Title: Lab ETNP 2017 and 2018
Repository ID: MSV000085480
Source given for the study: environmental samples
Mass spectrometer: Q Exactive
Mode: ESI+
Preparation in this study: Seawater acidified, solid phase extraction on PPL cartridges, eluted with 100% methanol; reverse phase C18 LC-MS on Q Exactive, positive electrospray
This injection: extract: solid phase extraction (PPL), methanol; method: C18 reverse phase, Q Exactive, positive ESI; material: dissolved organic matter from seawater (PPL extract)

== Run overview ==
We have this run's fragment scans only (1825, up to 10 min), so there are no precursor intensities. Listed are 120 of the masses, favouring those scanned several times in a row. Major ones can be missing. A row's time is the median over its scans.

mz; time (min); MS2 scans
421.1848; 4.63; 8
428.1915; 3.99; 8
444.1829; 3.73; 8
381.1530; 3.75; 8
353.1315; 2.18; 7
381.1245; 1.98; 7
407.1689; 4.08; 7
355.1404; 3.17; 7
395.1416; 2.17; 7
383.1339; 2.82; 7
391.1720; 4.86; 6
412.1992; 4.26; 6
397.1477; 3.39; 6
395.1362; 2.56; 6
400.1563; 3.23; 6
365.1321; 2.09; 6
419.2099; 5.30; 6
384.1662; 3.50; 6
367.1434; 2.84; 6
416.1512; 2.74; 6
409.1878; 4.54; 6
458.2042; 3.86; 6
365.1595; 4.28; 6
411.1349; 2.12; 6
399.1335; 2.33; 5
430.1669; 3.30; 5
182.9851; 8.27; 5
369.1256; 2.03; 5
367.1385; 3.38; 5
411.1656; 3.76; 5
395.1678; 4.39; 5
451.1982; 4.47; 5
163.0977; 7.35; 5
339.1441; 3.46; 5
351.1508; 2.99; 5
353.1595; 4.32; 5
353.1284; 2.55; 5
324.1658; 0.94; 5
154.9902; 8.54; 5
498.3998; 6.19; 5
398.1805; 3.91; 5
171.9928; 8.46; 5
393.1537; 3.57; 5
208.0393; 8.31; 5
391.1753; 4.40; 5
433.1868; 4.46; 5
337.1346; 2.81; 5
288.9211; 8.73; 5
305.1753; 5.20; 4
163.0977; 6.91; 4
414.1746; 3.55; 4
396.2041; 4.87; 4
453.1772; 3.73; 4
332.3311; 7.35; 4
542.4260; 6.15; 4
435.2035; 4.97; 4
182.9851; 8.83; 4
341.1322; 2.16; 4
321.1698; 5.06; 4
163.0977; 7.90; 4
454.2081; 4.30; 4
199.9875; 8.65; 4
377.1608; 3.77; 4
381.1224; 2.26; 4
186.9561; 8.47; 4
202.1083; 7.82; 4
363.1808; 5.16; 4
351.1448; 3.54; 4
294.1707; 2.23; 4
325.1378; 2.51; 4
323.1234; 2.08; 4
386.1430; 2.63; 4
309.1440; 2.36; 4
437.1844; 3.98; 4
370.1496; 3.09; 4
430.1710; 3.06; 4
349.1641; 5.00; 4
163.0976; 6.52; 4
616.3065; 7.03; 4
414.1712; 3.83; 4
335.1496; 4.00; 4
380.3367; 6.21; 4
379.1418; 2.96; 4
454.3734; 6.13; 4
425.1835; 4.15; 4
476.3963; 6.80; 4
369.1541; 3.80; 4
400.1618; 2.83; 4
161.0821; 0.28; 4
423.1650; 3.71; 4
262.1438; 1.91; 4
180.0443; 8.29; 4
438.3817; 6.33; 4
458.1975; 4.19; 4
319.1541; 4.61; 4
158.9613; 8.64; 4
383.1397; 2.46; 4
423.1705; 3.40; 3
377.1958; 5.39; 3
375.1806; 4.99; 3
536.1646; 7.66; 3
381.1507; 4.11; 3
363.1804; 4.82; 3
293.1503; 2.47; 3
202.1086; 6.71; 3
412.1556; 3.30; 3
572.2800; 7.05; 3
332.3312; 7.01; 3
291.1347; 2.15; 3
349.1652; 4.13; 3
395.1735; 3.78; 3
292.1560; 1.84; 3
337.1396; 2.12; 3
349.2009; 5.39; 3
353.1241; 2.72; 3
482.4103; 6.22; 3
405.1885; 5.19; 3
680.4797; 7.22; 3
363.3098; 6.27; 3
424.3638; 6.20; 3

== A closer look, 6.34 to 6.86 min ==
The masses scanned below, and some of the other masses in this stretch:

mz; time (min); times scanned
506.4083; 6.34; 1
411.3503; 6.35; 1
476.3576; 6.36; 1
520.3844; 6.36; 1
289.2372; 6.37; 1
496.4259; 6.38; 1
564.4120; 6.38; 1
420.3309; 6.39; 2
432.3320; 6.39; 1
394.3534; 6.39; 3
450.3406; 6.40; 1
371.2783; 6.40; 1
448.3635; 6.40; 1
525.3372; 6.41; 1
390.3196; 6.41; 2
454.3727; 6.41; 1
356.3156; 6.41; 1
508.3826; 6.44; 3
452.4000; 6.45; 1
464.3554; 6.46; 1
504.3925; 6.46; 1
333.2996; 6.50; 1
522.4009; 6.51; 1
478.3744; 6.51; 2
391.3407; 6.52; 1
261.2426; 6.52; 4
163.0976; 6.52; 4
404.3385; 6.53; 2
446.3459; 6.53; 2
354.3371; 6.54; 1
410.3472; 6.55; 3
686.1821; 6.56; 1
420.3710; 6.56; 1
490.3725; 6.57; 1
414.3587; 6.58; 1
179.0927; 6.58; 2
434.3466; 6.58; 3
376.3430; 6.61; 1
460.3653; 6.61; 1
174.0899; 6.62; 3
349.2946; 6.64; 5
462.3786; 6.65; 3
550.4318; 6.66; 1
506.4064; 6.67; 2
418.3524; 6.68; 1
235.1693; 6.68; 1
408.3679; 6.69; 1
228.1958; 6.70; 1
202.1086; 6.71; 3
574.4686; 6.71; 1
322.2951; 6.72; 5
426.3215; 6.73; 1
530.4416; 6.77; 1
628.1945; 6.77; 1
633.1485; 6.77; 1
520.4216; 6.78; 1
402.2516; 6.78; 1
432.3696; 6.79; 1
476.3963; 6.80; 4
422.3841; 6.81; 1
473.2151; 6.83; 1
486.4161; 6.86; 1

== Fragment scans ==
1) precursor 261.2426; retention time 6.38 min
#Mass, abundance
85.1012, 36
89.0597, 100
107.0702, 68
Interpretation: [M+H]+ of C15H32O3; a weak lead is 2-(2-undecoxyethoxy)ethanol, CCCCCCCCCCCOCCOCCO or something close to it. Estimated probability 0.52.
Candidates for C15H32O3 [M+H]+, with the chance of each:
- 2-(2-undecoxyethoxy)ethanol, CCCCCCCCCCCOCCOCCO, p=0.43
- other, p=0.57
Annotated peaks:
- 107.0702 = C4H11O3+ (C11H22 lost)
- 85.1012 = C6H13+ (C9H20O3 lost)

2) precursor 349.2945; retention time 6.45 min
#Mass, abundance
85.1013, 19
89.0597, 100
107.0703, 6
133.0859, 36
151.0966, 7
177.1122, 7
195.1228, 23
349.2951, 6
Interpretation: Composition C19H41O5+; not identified further. Estimated probability 1.00. Likely class: Organooxygen compounds.
Annotated peaks:
- 349.2951 = precursor
- 195.1228 = C8H19O5+ (C11H22 lost)
- 151.0966 = C6H15O4+ (C13H26O lost)
- 107.0703 = C4H11O3+
- 85.1013 = C6H13+

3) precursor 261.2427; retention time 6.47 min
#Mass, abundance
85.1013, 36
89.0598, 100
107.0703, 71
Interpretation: [M+H]+ of C15H32O3; a weak lead is 2-(2-undecoxyethoxy)ethanol, CCCCCCCCCCCOCCOCCO or something close to it. Estimated probability 0.52.
Candidates for C15H32O3 [M+H]+, with the chance of each:
- 2-(2-undecoxyethoxy)ethanol, CCCCCCCCCCCOCCOCCO, p=0.43
- other, p=0.57
Annotated peaks:
- 107.0703 = C4H11O3+ (C11H22 lost)
- 85.1013 = C6H13+ (C9H20O3 lost)

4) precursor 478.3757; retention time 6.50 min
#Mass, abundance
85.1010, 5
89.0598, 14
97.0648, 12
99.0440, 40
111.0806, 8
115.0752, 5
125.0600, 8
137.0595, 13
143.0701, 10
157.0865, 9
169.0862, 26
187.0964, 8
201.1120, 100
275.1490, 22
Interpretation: Low-mass fragments fit 169.0862 C9H13O3+, 157.0865 C8H13O3+, 143.0701 C7H11O3+, 125.0600 C7H9O2+, 115.0752 C6H11O2+, 111.0806 C7H11O+, 99.0440 C5H7O2+, 97.0648 C6H9O+, 89.0598 C4H9O2+, 85.1010 C6H13+.

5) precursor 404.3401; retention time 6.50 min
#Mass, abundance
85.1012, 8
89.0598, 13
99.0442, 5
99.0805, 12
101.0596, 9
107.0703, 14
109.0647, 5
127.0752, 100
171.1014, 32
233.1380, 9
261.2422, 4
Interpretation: Low-mass fragments fit 171.1014 C9H15O3+, 127.0752 C7H11O2+, 109.0647 C7H9O+, 107.0703 C4H11O3+, 101.0596 C5H9O2+, 99.0805 C6H11O+, 99.0442 C5H7O2+, 89.0598 C4H9O2+, 85.1012 C6H13+.

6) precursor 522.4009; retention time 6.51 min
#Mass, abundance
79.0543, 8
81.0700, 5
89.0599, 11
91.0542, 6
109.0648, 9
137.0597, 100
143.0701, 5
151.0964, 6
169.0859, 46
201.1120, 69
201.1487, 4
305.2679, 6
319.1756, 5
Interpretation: Likely formula C27H52O8 ([M+NH4]+, ion C27H56NO8+). Estimated probability 0.97.
Annotated peaks:
- 305.2679 = C17H37O4+
- 201.1487 = C11H21O3+
- 201.1120 = C10H17O4+
- 169.0859 = C9H13O3+
- 151.0964 = C6H15O4+
- 143.0701 = C7H11O3+
- 137.0597 = C8H9O2+
- 109.0648 = C7H9O+
- 91.0542 = C7H7+
- 81.0700 = C6H9+
- 79.0543 = C6H7+

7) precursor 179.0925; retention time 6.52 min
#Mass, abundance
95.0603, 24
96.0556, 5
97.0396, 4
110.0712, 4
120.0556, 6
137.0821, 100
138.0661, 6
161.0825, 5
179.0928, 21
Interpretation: Composition C8H11N4O+; not identified further. Estimated probability 1.00.
Annotated peaks:
- 179.0928 = precursor
- 161.0825 = C8H9N4+ (H2O lost)
- 138.0661 = C6H8N3O+ (C2H3N lost)
- 137.0821 = C6H9N4+ (C2H2O lost)
- 120.0556 = C6H6N3+ (C2H5NO lost)
- 110.0712 = C5H8N3+ (C3H3NO lost)
- 97.0396 = C4H5N2O+ (C4H6N2 lost)
- 96.0556 = C4H6N3+ (C4H5NO lost)
- 95.0603 = C5H7N2+ (C3H4N2O lost)

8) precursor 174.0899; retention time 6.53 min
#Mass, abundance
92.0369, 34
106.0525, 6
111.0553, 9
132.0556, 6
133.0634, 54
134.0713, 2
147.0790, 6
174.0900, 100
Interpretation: Losses from the precursor: HCN to 147.0790. Low-mass fragments fit 132.0556 C7H6N3+.

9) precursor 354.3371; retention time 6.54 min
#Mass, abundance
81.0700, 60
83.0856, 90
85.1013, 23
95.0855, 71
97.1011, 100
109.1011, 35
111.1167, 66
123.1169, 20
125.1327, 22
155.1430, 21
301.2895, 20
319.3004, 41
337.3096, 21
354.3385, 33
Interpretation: Composition C22H44NO2+; not identified further. Estimated probability 0.96.
Annotated peaks:
- 354.3385 = precursor
- 337.3096 = C22H41O2+ (NH3 lost)
- 319.3004 = C22H39O+ (H2O + NH3 lost)
- 301.2895 = C22H37+ (2 H2O + NH3 lost)
- 155.1430 = C10H19O+ (C12H25NO lost)
- 125.1327 = C9H17+
- 123.1169 = C9H15+
- 111.1167 = C8H15+
- 109.1011 = C8H13+
- 97.1011 = C7H13+
- 95.0855 = C7H11+
- 85.1013 = C6H13+
- 83.0856 = C6H11+
- 81.0700 = C6H9+

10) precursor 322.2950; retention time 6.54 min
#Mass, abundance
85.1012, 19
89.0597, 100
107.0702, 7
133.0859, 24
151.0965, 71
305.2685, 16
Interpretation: [M+NH4]+ of C17H36O4; a weak lead is 2-[2-(2-undecoxyethoxy)ethoxy]ethanol, CCCCCCCCCCCOCCOCCOCCO or something close to it. Estimated probability 0.69. Likely class: Organooxygen compounds.
Annotated peaks:
- 305.2685 = C17H37O4+ (NH3 lost)
- 151.0965 = C6H15O4+ (C11H25N lost)
- 107.0702 = C4H11O3+
- 85.1012 = C6H13+

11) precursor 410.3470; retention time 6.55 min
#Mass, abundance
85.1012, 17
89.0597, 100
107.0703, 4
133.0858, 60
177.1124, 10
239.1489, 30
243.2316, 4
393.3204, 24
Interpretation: [M+NH4]+ of C21H44O6; a weak lead is 2-[2-[2-[2-(2-undecoxyethoxy)ethoxy]ethoxy]ethoxy]ethanol, CCCCCCCCCCCOCCOCCOCCOCCOCCO or something close to it. Estimated probability 0.66.
Annotated peaks:
- 393.3204 = C21H45O6+ (NH3 lost)
- 239.1489 = C10H23O6+ (C11H25N lost)
- 107.0703 = C4H11O3+
- 85.1012 = C6H13+

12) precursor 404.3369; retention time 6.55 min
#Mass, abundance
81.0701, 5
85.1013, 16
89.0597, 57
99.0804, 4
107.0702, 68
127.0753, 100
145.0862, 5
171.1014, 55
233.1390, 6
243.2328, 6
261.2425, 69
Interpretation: Level 4: C22H42O5 | [M+NH4]+.
Annotated peaks:
- 261.2425 = C15H33O3+ (C7H13NO2 lost)
- 243.2328 = C15H31O2+ (C7H15NO3 lost)
- 233.1390 = C11H21O5+ (C11H25N lost)
- 171.1014 = C9H15O3+
- 145.0862 = C7H13O3+
- 127.0753 = C7H11O2+
- 107.0702 = C4H11O3+
- 99.0804 = C6H11O+
- 85.1013 = C6H13+
- 81.0701 = C6H9+

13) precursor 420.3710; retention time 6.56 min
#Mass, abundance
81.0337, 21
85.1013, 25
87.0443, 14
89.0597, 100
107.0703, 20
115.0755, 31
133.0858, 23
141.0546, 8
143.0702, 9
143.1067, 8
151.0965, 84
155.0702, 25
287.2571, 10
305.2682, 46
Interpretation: Low-mass fragments fit 155.0702 C8H11O3+, 151.0965 C6H15O4+, 143.1067 C8H15O2+, 143.0702 C7H11O3+, 141.0546 C7H9O3+, 133.0858 C6H13O3+, 115.0755 C6H11O2+, 107.0703 C4H11O3+, 89.0597 C4H9O2+, 87.0443 C4H7O2+, 85.1013 C6H13+, 81.0337 C5H5O+. Often a marker: 133.0858 (polyethylene glycol unit), 89.0597 (polyethylene glycol unit); isomers are possible.

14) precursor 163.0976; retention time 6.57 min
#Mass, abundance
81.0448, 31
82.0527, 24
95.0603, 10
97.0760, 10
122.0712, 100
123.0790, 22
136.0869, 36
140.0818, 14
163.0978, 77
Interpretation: Composition C8H11N4+; not identified further. Estimated probability 1.00.
Annotated peaks:
- 163.0978 = precursor
- 136.0869 = C7H10N3+ (HCN lost)
- 123.0790 = C6H9N3+•
- 122.0712 = C6H8N3+ (C2H3N lost)
- 97.0760 = C5H9N2+ (C3H2N2 lost)
- 95.0603 = C5H7N2+ (C3H4N2 lost)
- 81.0448 = C4H5N2+ (C4H6N2 lost)

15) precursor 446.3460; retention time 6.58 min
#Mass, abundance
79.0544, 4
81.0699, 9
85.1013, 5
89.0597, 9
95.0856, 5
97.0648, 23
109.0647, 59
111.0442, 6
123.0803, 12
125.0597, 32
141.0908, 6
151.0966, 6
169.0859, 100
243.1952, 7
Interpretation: Likely formula C24H44O6 ([M+NH4]+, ion C24H48NO6+). A better scan would help confirm this. Estimated probability 0.77.
Annotated peaks:
- 243.1952 = C14H27O3+
- 169.0859 = C9H13O3+
- 151.0966 = C6H15O4+
- 141.0908 = C8H13O2+
- 125.0597 = C7H9O2+
- 123.0803 = C8H11O+
- 111.0442 = C6H7O2+
- 109.0647 = C7H9O+
- 97.0648 = C6H9O+
- 95.0856 = C7H11+
- 85.1013 = C6H13+
- 81.0699 = C6H9+
- 79.0544 = C6H7+

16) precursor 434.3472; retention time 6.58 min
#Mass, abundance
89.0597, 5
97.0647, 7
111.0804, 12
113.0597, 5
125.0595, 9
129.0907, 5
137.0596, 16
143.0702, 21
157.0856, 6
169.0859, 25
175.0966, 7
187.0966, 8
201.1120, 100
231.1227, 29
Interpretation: Likely formula C23H44O6 ([M+NH4]+, ion C23H48NO6+). Estimated probability 0.87.
Annotated peaks:
- 231.1227 = C11H19O5+
- 201.1120 = C10H17O4+
- 187.0966 = C9H15O4+
- 175.0966 = C8H15O4+
- 169.0859 = C9H13O3+
- 157.0856 = C8H13O3+
- 143.0702 = C7H11O3+
- 137.0596 = C8H9O2+
- 129.0907 = C7H13O2+
- 125.0595 = C7H9O2+
- 113.0597 = C6H9O2+
- 111.0804 = C7H11O+
- 97.0647 = C6H9O+

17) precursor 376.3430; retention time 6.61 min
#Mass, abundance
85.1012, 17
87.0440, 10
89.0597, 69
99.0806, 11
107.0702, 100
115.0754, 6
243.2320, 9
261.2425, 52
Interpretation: Candidate ion formulas, none certain: C21H46NO4+ 0.49. Low-mass fragments fit 115.0754 C6H11O2+, 107.0702 C4H11O3+, 99.0806 C6H11O+, 89.0597 C4H9O2+, 87.0440 C4H7O2+, 85.1012 C6H13+. Often a marker: 89.0597 (polyethylene glycol unit); isomers are possible.

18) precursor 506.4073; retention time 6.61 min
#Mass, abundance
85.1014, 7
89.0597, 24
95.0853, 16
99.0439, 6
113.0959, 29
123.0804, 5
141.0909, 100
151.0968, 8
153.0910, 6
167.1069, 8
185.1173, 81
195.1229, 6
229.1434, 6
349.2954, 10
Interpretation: Low-mass fragments fit 167.1069 C10H15O2+, 141.0909 C8H13O2+, 123.0804 C8H11O+, 113.0959 C7H13O+, 99.0439 C5H7O2+, 95.0853 C7H11+, 89.0597 C4H9O2+, 85.1014 C6H13+. Often a marker: 89.0597 (polyethylene glycol unit); isomers are possible.

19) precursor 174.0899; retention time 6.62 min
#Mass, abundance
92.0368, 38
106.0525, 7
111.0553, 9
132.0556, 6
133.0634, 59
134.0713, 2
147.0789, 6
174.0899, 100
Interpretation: Losses from the precursor: HCN to 147.0789. Low-mass fragments fit 132.0556 C7H6N3+.

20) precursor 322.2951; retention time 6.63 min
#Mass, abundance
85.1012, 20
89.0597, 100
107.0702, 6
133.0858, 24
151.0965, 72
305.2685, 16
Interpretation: [M+NH4]+ of C17H36O4; a weak lead is 2-[2-(2-undecoxyethoxy)ethoxy]ethanol, CCCCCCCCCCCOCCOCCOCCO or something close to it. Estimated probability 0.69.
Annotated peaks:
- 305.2685 = C17H37O4+ (NH3 lost)
- 151.0965 = C6H15O4+ (C11H25N lost)
- 107.0702 = C4H11O3+
- 85.1012 = C6H13+

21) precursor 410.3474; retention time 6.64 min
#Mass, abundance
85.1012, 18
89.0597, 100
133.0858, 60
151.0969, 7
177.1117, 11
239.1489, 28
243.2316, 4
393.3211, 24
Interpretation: [M+NH4]+ of C21H44O6; a weak lead is 2-[2-[2-[2-(2-undecoxyethoxy)ethoxy]ethoxy]ethoxy]ethanol, CCCCCCCCCCCOCCOCCOCCOCCOCCO or something close to it. Estimated probability 0.66.
Annotated peaks:
- 393.3211 = C21H45O6+ (NH3 lost)
- 239.1489 = C10H23O6+ (C11H25N lost)
- 151.0969 = C6H15O4+
- 85.1012 = C6H13+

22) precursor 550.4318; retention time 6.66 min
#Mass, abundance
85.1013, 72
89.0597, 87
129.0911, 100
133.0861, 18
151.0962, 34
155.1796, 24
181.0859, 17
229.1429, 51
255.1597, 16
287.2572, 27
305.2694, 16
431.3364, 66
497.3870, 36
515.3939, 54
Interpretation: Likely formula C29H56O8 ([M+NH4]+, ion C29H60NO8+). Estimated probability 1.00.
Annotated peaks:
- 515.3939 = C29H55O7+ (H2O + NH3 lost)
- 431.3364 = C24H47O6+ (C5H13NO2 lost)
- 305.2694 = C17H37O4+
- 287.2572 = C17H35O3+
- 255.1597 = C14H23O4+
- 229.1429 = C12H21O4+
- 181.0859 = C10H13O3+
- 155.1796 = C11H23+
- 151.0962 = C6H15O4+
- 129.0911 = C7H13O2+
- 85.1013 = C6H13+

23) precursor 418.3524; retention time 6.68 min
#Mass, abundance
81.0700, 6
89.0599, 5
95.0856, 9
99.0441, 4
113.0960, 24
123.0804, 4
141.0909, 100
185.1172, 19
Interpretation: Likely formula C23H44O5 ([M+NH4]+, ion C23H48NO5+). Estimated probability 0.99.
Annotated peaks:
- 185.1172 = C10H17O3+
- 141.0909 = C8H13O2+
- 123.0804 = C8H11O+
- 113.0960 = C7H13O+
- 99.0441 = C5H7O2+
- 95.0856 = C7H11+
- 81.0700 = C6H9+

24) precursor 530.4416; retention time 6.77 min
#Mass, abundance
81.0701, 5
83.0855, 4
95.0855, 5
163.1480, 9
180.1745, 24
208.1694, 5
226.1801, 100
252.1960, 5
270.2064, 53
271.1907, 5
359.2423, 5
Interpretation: Composition C30H60NO6+; not identified further. Estimated probability 0.93.
Annotated peaks:
- 359.2423 = C19H35O6+ (C11H25N lost)
- 271.1907 = C15H27O4+
- 270.2064 = C15H28NO3+
- 252.1960 = C15H26NO2+
- 226.1801 = C13H24NO2+
- 208.1694 = C13H22NO+
- 180.1745 = C12H22N+
- 163.1480 = C12H19+
- 95.0855 = C7H11+
- 83.0855 = C6H11+
- 81.0701 = C6H9+

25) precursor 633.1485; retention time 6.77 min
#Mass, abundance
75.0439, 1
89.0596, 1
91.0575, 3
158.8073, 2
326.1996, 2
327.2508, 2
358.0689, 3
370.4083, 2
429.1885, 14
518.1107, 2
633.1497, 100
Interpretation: Low-mass fragments fit 89.0596 C4H9O2+, 75.0439 C3H7O2+.

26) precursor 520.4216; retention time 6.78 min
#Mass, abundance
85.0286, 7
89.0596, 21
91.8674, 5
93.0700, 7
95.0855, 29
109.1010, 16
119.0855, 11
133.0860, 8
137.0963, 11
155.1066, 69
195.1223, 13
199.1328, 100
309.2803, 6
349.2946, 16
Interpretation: Candidate ion formulas, none certain: C28H58NO7+ 0.50. The first would be C28H54O7 as [M+NH4]+. If C28H58NO7+: assigned product ions: 349.2946 C19H41O5+, 199.1328 C11H19O3+, 195.1223 C8H19O5+, 155.1066 C9H15O2+, 137.0963 C9H13O+, 119.0855 C9H11+, 109.1010 C8H13+, 95.0855 C7H11+, 93.0700 C7H9+, 85.0286 C4H5O2+.

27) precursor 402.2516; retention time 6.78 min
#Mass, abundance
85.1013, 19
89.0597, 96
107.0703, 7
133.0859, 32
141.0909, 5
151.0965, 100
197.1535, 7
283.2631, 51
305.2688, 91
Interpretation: [M+NH4]+ of C17H36O7S; a weak lead is 2-[2-(2-undecoxyethoxy)ethoxy]ethyl hydrogen sulfate, CCCCCCCCCCCOCCOCCOCCOS(=O)(=O)O or something close to it. Estimated probability 0.55.
Annotated peaks:
- 305.2688 = C17H37O4+ (H3NO3S lost)
- 197.1535 = C12H21O2+
- 151.0965 = C6H15O4+
- 141.0909 = C8H13O2+
- 133.0859 = C6H13O3+
- 107.0703 = C4H11O3+
- 89.0597 = C4H9O2+
- 85.1013 = C6H13+

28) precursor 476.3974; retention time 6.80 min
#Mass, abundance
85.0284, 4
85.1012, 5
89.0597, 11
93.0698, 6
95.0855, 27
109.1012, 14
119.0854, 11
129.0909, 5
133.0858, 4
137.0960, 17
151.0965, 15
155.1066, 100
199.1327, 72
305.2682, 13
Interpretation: Low-mass fragments fit 155.1066 C9H15O2+, 151.0965 C6H15O4+, 137.0960 C9H13O+, 129.0909 C7H13O2+, 119.0854 C9H11+, 109.1012 C8H13+, 95.0855 C7H11+, 93.0698 C7H9+, 89.0597 C4H9O2+.

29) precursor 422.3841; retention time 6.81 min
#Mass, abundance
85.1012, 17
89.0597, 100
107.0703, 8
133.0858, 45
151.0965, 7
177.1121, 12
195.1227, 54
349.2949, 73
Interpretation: Likely formula C23H48O5 ([M+NH4]+, ion C23H52NO5+). Estimated probability 0.94.
Candidates for C23H48O5 [M+NH4]+, with the chance of each:
- 2-[2-[2-(2-pentadecoxyethoxy)ethoxy]ethoxy]ethanol, CCCCCCCCCCCCCCCOCCOCCOCCOCCO, p=0.52
- other, p=0.48
Annotated peaks:
- 349.2949 = C19H41O5+ (C4H11N lost)
- 195.1227 = C8H19O5+
- 151.0965 = C6H15O4+
- 107.0703 = C4H11O3+
- 85.1012 = C6H13+

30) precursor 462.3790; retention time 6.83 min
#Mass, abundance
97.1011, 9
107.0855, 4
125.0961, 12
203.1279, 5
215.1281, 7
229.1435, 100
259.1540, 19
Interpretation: Likely formula C25H48O6 ([M+NH4]+, ion C25H52NO6+). Estimated probability 0.96. Likely class: Fatty Acyls.
Annotated peaks:
- 229.1435 = C12H21O4+
- 215.1281 = C11H19O4+
- 203.1279 = C10H19O4+
- 125.0961 = C8H13O+
- 107.0855 = C8H11+
- 97.1011 = C7H13+

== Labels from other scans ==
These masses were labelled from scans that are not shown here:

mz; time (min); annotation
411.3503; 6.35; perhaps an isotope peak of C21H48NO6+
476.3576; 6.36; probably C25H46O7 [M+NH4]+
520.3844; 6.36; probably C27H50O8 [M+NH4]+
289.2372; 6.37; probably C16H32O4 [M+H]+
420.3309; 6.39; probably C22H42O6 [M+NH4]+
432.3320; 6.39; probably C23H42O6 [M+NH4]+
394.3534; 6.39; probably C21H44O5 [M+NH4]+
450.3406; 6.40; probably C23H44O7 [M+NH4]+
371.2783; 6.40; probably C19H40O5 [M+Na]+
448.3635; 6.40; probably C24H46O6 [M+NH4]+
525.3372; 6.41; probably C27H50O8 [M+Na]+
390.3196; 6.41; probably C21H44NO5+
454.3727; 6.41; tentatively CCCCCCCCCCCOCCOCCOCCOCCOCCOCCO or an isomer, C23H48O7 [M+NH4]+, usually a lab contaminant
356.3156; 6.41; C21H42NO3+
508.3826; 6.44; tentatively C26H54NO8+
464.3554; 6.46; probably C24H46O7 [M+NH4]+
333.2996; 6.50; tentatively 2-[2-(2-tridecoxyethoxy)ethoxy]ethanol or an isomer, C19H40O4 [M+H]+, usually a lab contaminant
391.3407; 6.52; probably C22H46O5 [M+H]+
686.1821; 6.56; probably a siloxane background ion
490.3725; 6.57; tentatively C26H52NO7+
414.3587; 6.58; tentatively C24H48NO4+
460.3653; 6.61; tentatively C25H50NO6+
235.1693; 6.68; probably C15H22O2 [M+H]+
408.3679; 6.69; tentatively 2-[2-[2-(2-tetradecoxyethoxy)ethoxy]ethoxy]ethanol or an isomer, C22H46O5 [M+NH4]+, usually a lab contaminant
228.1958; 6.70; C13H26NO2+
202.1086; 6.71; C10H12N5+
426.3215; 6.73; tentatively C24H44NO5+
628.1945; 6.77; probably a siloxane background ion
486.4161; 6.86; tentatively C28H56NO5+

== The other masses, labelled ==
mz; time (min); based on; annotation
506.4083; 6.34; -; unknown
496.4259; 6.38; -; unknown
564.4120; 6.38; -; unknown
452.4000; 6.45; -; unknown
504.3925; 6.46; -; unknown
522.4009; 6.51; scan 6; probably C27H52O8 [M+NH4]+
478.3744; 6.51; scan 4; unknown
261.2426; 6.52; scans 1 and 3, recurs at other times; tentatively 2-(2-undecoxyethoxy)ethanol or an isomer, C15H32O3 [M+H]+, usually a lab contaminant (perhaps background, or a peak's tail)
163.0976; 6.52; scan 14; C8H11N4+
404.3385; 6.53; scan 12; probably C22H42O5 [M+NH4]+
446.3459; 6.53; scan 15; probably C24H44O6 [M+NH4]+
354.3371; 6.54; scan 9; C22H44NO2+
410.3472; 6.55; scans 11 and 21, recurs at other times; tentatively 2-[2-[2-[2-(2-undecoxyethoxy)ethoxy]ethoxy]ethoxy]ethanol or an isomer, C21H44O6 [M+NH4]+, usually a lab contaminant (perhaps background, or a peak's tail)
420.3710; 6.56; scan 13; unknown
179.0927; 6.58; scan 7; C8H11N4O+
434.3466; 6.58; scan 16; probably C23H44O6 [M+NH4]+
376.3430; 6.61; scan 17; unknown
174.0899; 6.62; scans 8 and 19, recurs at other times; unknown (perhaps background, or a peak's tail)
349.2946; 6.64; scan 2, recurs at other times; C19H41O5+ (perhaps background, or a peak's tail)
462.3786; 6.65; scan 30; probably C25H48O6 [M+NH4]+
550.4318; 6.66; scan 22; probably C29H56O8 [M+NH4]+
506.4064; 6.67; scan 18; unknown
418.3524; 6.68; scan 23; probably C23H44O5 [M+NH4]+
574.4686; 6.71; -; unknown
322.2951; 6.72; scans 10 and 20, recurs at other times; tentatively 2-[2-(2-undecoxyethoxy)ethoxy]ethanol or an isomer, C17H36O4 [M+NH4]+, usually a lab contaminant (perhaps background, or a peak's tail)
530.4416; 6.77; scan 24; C30H60NO6+
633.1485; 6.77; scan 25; unknown
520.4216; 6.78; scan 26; unknown
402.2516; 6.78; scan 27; tentatively 2-[2-(2-undecoxyethoxy)ethoxy]ethyl hydrogen sulfate or an isomer, C17H36O7S [M+NH4]+, usually a lab contaminant
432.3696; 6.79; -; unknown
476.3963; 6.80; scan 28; unknown
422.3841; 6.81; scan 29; probably C23H48O5 [M+NH4]+
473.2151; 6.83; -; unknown